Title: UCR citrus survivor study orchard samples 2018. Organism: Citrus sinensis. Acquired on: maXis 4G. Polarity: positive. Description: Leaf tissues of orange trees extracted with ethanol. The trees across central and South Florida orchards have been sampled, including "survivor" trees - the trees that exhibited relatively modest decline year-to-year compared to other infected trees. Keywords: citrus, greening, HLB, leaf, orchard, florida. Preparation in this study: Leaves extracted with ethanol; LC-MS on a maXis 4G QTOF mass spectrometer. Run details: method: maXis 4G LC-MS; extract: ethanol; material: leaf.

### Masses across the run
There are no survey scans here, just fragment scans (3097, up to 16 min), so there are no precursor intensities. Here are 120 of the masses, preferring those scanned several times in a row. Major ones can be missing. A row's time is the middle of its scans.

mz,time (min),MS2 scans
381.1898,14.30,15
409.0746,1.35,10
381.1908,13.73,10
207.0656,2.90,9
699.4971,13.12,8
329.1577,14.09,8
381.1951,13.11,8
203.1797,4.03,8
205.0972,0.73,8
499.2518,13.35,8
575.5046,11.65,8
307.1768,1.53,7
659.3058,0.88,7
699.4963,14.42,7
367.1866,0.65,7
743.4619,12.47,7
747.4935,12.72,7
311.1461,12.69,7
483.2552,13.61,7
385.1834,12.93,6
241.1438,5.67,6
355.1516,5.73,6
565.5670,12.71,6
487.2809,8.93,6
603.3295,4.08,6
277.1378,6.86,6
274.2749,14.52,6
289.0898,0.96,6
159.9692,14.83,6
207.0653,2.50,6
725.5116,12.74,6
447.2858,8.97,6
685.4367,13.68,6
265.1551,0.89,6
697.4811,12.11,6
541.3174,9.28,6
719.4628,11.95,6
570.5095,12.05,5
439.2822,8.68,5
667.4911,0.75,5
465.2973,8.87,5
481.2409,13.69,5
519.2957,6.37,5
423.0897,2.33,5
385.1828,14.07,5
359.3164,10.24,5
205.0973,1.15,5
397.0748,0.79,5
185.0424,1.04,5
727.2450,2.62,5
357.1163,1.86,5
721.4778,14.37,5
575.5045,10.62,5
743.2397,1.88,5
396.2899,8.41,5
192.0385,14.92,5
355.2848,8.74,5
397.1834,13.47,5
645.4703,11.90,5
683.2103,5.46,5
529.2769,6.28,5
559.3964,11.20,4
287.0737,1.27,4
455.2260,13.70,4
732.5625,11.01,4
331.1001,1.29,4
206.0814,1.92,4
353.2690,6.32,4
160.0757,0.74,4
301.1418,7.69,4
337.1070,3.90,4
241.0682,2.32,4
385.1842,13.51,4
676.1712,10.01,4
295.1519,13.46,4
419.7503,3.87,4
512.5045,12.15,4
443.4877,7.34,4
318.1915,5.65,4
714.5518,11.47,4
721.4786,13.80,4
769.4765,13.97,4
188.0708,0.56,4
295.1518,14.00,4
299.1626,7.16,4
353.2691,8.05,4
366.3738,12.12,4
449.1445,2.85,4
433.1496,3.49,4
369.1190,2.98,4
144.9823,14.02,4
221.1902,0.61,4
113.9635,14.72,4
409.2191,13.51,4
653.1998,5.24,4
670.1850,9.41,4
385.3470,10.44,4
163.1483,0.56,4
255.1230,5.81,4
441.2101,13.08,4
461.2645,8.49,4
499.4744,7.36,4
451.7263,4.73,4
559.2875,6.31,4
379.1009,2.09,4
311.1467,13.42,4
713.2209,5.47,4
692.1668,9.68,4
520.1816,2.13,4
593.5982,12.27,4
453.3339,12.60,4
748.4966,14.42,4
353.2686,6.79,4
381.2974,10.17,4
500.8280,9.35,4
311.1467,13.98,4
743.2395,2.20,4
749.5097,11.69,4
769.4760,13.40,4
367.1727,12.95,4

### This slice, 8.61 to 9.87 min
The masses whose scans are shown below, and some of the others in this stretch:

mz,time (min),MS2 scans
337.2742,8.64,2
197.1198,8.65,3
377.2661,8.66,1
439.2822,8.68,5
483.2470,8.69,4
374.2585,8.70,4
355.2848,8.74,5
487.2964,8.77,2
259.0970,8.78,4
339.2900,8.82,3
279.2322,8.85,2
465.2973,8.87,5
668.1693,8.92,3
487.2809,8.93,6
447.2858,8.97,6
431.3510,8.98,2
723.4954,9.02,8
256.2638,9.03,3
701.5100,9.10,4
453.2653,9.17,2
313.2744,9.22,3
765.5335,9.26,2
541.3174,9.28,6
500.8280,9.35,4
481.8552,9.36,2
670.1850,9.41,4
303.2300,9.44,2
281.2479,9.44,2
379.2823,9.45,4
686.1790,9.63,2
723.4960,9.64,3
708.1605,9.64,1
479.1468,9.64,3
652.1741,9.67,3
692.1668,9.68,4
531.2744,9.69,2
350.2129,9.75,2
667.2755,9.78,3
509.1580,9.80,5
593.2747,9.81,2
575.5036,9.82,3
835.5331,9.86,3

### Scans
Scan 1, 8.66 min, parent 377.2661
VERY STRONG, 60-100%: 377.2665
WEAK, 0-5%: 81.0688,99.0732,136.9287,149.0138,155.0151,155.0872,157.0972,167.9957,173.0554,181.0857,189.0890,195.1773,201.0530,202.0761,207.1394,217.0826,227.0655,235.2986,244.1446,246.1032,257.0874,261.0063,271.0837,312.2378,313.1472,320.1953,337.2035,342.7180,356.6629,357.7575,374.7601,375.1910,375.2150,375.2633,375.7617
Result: Ion formula C21H38NaO4+; adduct and structure open. Another ion of the same compound would help confirm this.

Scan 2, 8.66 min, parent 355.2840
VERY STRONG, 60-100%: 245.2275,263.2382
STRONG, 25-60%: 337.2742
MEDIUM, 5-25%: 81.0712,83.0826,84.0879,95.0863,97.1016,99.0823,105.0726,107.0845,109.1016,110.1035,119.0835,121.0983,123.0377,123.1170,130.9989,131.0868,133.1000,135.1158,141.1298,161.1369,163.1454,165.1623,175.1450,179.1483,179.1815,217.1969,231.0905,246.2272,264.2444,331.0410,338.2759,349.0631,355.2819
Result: Ion formula C21H39O4+; adduct and structure open.

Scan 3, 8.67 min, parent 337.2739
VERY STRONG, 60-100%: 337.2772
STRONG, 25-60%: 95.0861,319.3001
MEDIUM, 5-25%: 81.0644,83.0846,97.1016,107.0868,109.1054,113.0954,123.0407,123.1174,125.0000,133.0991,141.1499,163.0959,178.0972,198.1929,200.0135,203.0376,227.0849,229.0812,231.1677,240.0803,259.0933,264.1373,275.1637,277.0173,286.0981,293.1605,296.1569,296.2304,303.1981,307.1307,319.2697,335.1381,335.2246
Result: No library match. No confident formula. By mass alone: 123.1174 C9H15+, 97.1016 C7H13+, 95.0861 C7H11+.

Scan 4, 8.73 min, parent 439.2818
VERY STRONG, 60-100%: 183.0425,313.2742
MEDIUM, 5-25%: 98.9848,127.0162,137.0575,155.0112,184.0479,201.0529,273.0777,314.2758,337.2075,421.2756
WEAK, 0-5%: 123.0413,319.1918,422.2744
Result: Best ion formula, uncertain: C21H44O7P+. Another ion of the same compound would help confirm this. Confidence 0.77.
Annotated peaks: 313.2742 C19H37O3+; 201.0529 C5H14O6P+; 183.0425 C5H12O5P+; 155.0112 C3H8O5P+; 127.0162 C2H8O4P+; 98.9848 H4O4P+

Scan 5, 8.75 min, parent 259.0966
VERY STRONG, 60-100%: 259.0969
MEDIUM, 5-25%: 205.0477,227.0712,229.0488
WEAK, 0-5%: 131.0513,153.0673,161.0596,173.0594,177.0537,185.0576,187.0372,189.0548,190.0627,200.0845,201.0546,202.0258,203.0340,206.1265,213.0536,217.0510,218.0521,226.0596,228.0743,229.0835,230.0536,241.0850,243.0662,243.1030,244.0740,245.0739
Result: Ion C15H15O4+, likely [M+H]+ of C15H14O4; structure open. Confidence 0.90. Likely class: Coumarins and derivatives.
Annotated peaks: 259.0969 precursor; 244.0740 C14H12O4+•; 243.0662 C14H11O4+; 241.0850 C15H13O3+; 229.0488 C13H9O4+; 227.0712 C14H11O3+; 213.0536 C13H9O3+; 203.0340 C11H7O4+; 201.0546 C12H9O3+; 189.0548 C11H9O3+; 177.0537 C10H9O3+; 173.0594 C11H9O2+; 161.0596 C10H9O2+
Structure candidates for C15H14O4 [M+H]+, most likely first: Xanthoxyletin, COc1c2c(cc3oc(=O)ccc13)OC(C)(C)C=C2 (24%); 5-Methoxyseselin, COc1cc2c(c3oc(=O)ccc13)C=CC(C)(C)O2 (7%); none of these (69%)

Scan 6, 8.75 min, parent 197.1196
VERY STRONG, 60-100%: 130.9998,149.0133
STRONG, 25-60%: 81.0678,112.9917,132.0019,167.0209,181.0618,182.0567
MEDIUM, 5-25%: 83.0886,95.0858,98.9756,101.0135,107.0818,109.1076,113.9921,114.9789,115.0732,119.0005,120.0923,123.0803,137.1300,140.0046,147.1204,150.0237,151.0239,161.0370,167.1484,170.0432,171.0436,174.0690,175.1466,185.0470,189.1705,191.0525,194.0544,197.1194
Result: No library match. No confident formula.

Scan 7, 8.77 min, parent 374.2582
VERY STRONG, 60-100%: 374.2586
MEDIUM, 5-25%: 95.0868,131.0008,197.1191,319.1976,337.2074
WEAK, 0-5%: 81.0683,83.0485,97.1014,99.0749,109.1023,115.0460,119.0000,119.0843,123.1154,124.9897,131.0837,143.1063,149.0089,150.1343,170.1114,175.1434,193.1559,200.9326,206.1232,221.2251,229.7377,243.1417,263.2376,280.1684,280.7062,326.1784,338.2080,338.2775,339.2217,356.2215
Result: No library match. No confident formula. Mass differences fit H2O + NH3 to 339.2217. By mass alone: 97.1014 C7H13+.

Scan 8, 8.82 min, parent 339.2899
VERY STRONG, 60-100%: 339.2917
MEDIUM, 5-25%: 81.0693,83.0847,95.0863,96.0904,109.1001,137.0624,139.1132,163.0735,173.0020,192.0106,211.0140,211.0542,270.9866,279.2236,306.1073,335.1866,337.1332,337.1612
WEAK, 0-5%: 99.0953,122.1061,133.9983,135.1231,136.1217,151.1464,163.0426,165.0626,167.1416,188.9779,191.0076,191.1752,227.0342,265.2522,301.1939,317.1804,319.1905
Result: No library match. No confident formula. By mass alone: 95.0863 C7H11+, 81.0693 C6H9+.

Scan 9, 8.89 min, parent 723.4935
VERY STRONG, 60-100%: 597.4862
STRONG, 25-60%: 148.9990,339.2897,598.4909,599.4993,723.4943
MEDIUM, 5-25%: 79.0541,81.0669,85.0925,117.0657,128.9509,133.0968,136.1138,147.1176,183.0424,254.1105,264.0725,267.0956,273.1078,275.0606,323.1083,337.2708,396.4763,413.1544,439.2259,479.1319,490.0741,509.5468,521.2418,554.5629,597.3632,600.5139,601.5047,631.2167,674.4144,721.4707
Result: Best ion formula, uncertain: C41H72O8P+. This scan alone may not settle the call.

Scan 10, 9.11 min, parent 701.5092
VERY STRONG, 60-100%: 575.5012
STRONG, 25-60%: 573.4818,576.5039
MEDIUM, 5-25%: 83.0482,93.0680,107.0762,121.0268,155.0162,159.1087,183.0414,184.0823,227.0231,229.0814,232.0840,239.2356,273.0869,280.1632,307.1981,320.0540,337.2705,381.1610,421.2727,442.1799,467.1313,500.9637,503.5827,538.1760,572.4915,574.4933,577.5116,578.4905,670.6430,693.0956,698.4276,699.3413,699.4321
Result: Tentatively 1-palmitoyl-2-linoleoyl-glycero-3-phosphoethanol, CCCCCC=CCC=CCCCCCCCC(=O)OC(COC(=O)CCCCCCCCCCCCCCC)COP(=O)(O)OCC or a related isomer (C39H73O8P, [M+H]+). Confidence 0.52.
Annotated peaks: 575.5012 C37H67O4+; 574.4933 C37H66O4+•; 421.2727 C21H42O6P+; 183.0414 C5H12O5P+; 83.0482 C5H7O+
Structure candidates for C39H73O8P [M+H]+, most likely first: 1-palmitoyl-2-linoleoyl-glycero-3-phosphoethanol, CCCCCC=CCC=CCCCCCCCC(=O)OC(COC(=O)CCCCCCCCCCCCCCC)COP(=O)(O)OCC (32%); CCCCCCCC=CCCCCCCCC(=O)OCC(COP(=O)(O)OCC)OC(=O)CCCCCCCC=CCCCCCCC (3%); none of these (65%)

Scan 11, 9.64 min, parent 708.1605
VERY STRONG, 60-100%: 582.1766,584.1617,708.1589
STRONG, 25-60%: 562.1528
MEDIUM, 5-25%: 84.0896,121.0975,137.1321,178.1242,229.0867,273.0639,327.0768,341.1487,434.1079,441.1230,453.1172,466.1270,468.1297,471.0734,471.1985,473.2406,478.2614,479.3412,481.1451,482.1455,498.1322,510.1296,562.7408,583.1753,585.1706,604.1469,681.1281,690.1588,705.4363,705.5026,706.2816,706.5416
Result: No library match. No confident formula. By mass alone: 137.1321 C10H17+, 121.0975 C4H13N2O2+.

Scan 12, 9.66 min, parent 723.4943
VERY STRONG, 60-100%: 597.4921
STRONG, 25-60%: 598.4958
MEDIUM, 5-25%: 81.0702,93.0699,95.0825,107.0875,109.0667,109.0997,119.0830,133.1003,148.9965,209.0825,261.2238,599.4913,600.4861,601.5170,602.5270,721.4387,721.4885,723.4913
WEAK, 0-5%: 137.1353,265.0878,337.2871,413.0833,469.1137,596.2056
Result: Best ion formula, uncertain: C41H72O8P+. This scan alone may not settle the call.

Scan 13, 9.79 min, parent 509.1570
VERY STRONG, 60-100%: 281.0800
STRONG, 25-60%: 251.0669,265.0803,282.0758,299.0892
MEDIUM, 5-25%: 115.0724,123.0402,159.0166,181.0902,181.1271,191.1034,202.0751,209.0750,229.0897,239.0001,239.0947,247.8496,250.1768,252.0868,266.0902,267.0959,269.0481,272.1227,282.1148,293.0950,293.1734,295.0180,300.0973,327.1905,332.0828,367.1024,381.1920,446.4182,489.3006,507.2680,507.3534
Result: Ion C29H26NaO7+, likely [M+Na]+ of C29H26O7; structure open. This scan alone may not settle the call. Confidence 0.86.
Annotated peaks: 300.0973 C15H17NaO5+•; 299.0892 C15H16NaO5+; 281.0800 C17H13O4+; 251.0669 C14H12NaO3+; 191.1034 C10H16NaO2+

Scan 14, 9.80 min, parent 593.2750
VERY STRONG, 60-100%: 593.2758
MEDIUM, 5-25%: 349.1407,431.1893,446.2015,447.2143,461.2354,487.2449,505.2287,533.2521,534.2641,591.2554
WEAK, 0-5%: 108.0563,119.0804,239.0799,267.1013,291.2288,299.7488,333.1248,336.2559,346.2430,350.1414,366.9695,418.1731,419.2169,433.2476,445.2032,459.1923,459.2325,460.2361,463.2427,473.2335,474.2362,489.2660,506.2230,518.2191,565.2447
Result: Best ion formula, uncertain: C35H37N4O5+. This scan alone may not settle the call. Confidence 0.78.
Annotated peaks: 593.2758 precursor; 565.2447 C33H33N4O5+; 533.2521 C33H33N4O3+; 518.2191 C33H30N2O4+•; 489.2660 C32H33N4O+; 487.2449 C29H33N3O4+•; 460.2361 C28H32N2O4+•; 459.2325 C33H31O2+; 459.1923 C27H27N2O5+; 447.2143 C26H29N3O4+•; 445.2032 C29H25N4O+; 433.2476 C27H33N2O3+; 431.1893 C30H25NO2+•; 418.1731 C33H22+•; 349.1407 C20H19N3O3+•; 333.1248 C20H17N2O3+; 267.1013 C17H15O3+; 239.0799 C11H13NO5+•; 108.0563 C5H6N3+

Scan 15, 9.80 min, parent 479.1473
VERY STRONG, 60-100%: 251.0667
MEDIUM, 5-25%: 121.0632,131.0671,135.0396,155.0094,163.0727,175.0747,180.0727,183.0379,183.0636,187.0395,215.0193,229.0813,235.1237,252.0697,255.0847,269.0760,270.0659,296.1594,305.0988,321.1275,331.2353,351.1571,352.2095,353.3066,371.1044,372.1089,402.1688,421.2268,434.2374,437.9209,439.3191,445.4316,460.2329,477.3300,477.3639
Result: Ion formula C28H24NaO6+; adduct and structure open. This scan alone may not settle the call. Confidence 0.97.
Annotated peaks: 371.1044 C25H16NaO2+; 321.1275 C24H17O+; 251.0667 C14H12NaO3+; 187.0395 C11H7O3+; 183.0636 C7H12NaO4+; 175.0747 C11H11O2+; 163.0727 C8H12NaO2+; 121.0632 C6H10NaO+

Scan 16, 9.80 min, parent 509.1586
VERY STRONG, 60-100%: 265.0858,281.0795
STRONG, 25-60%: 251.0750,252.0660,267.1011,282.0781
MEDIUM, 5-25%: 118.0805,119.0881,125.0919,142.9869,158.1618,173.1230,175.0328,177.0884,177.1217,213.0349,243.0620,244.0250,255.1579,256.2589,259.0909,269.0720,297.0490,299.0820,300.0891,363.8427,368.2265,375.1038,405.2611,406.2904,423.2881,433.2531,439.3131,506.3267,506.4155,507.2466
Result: Best ion formula, uncertain: C29H26NaO7+. This scan alone may not settle the call. Much of the strong signal is not assigned to this ion.

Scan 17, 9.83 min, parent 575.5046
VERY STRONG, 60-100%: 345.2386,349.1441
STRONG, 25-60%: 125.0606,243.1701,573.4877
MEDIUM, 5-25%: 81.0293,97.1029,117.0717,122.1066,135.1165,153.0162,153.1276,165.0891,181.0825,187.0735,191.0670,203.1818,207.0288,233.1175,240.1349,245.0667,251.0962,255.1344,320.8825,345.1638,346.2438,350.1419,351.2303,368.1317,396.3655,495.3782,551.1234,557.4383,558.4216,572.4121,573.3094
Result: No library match. No confident formula. By mass alone: 153.1276 C10H17O+, 135.1165 C10H15+.

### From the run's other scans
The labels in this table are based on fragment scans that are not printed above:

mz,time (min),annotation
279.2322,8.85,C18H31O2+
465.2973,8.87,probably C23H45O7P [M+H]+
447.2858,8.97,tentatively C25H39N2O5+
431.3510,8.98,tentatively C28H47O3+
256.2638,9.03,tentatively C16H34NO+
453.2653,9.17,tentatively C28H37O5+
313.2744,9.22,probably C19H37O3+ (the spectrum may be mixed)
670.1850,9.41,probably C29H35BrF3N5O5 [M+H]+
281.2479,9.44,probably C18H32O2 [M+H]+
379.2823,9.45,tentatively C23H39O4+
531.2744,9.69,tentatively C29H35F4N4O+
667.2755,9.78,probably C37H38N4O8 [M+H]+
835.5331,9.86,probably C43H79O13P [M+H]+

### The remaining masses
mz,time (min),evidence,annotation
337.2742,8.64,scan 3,unlabelled
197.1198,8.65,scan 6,unlabelled
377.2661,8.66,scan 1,probably C21H38NaO4+
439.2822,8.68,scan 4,tentatively C21H44O7P+
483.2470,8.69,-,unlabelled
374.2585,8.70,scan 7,unlabelled
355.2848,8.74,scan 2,probably C21H39O4+
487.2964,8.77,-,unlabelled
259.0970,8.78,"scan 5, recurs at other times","probably C15H14O4 [M+H]+ (perhaps background, or a peak's tail)"
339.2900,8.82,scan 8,unlabelled
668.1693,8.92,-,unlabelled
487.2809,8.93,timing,probably [M+Na]+ of the molecule that gives 465.2973 (C23H45O7P)
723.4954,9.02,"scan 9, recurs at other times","tentatively C41H72O8P+ (perhaps background, or a peak's tail)"
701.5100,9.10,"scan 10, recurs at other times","tentatively 1-palmitoyl-2-linoleoyl-glycero-3-phosphoethanol or an isomer, C39H73O8P [M+H]+ (perhaps background, or a peak's tail)"
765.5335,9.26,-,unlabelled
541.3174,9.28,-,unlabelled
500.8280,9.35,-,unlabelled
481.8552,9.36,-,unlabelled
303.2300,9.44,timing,probably [M+Na]+ of the molecule that gives 281.2479 (C18H32O2)
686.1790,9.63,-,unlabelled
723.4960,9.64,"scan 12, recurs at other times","tentatively C41H72O8P+ (perhaps background, or a peak's tail)"
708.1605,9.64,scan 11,unlabelled
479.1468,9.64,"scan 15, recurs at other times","probably C28H24NaO6+ (perhaps background, or a peak's tail)"
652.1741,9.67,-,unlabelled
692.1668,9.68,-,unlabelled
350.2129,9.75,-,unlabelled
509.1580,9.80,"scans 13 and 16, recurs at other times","probably C29H26O7 [M+Na]+ (perhaps background, or a peak's tail)"
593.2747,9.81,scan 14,tentatively C35H37N4O5+
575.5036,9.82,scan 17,unlabelled

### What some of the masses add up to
- At 8.87 min, 2 masses probably come from one molecule, C23H45O7P: 465.2973 [M+H]+ and 487.2809 [M+Na]+.
- At 9.44 min, 2 masses probably come from one molecule, C18H32O2: 281.2479 [M+H]+ and 303.2300 [M+Na]+.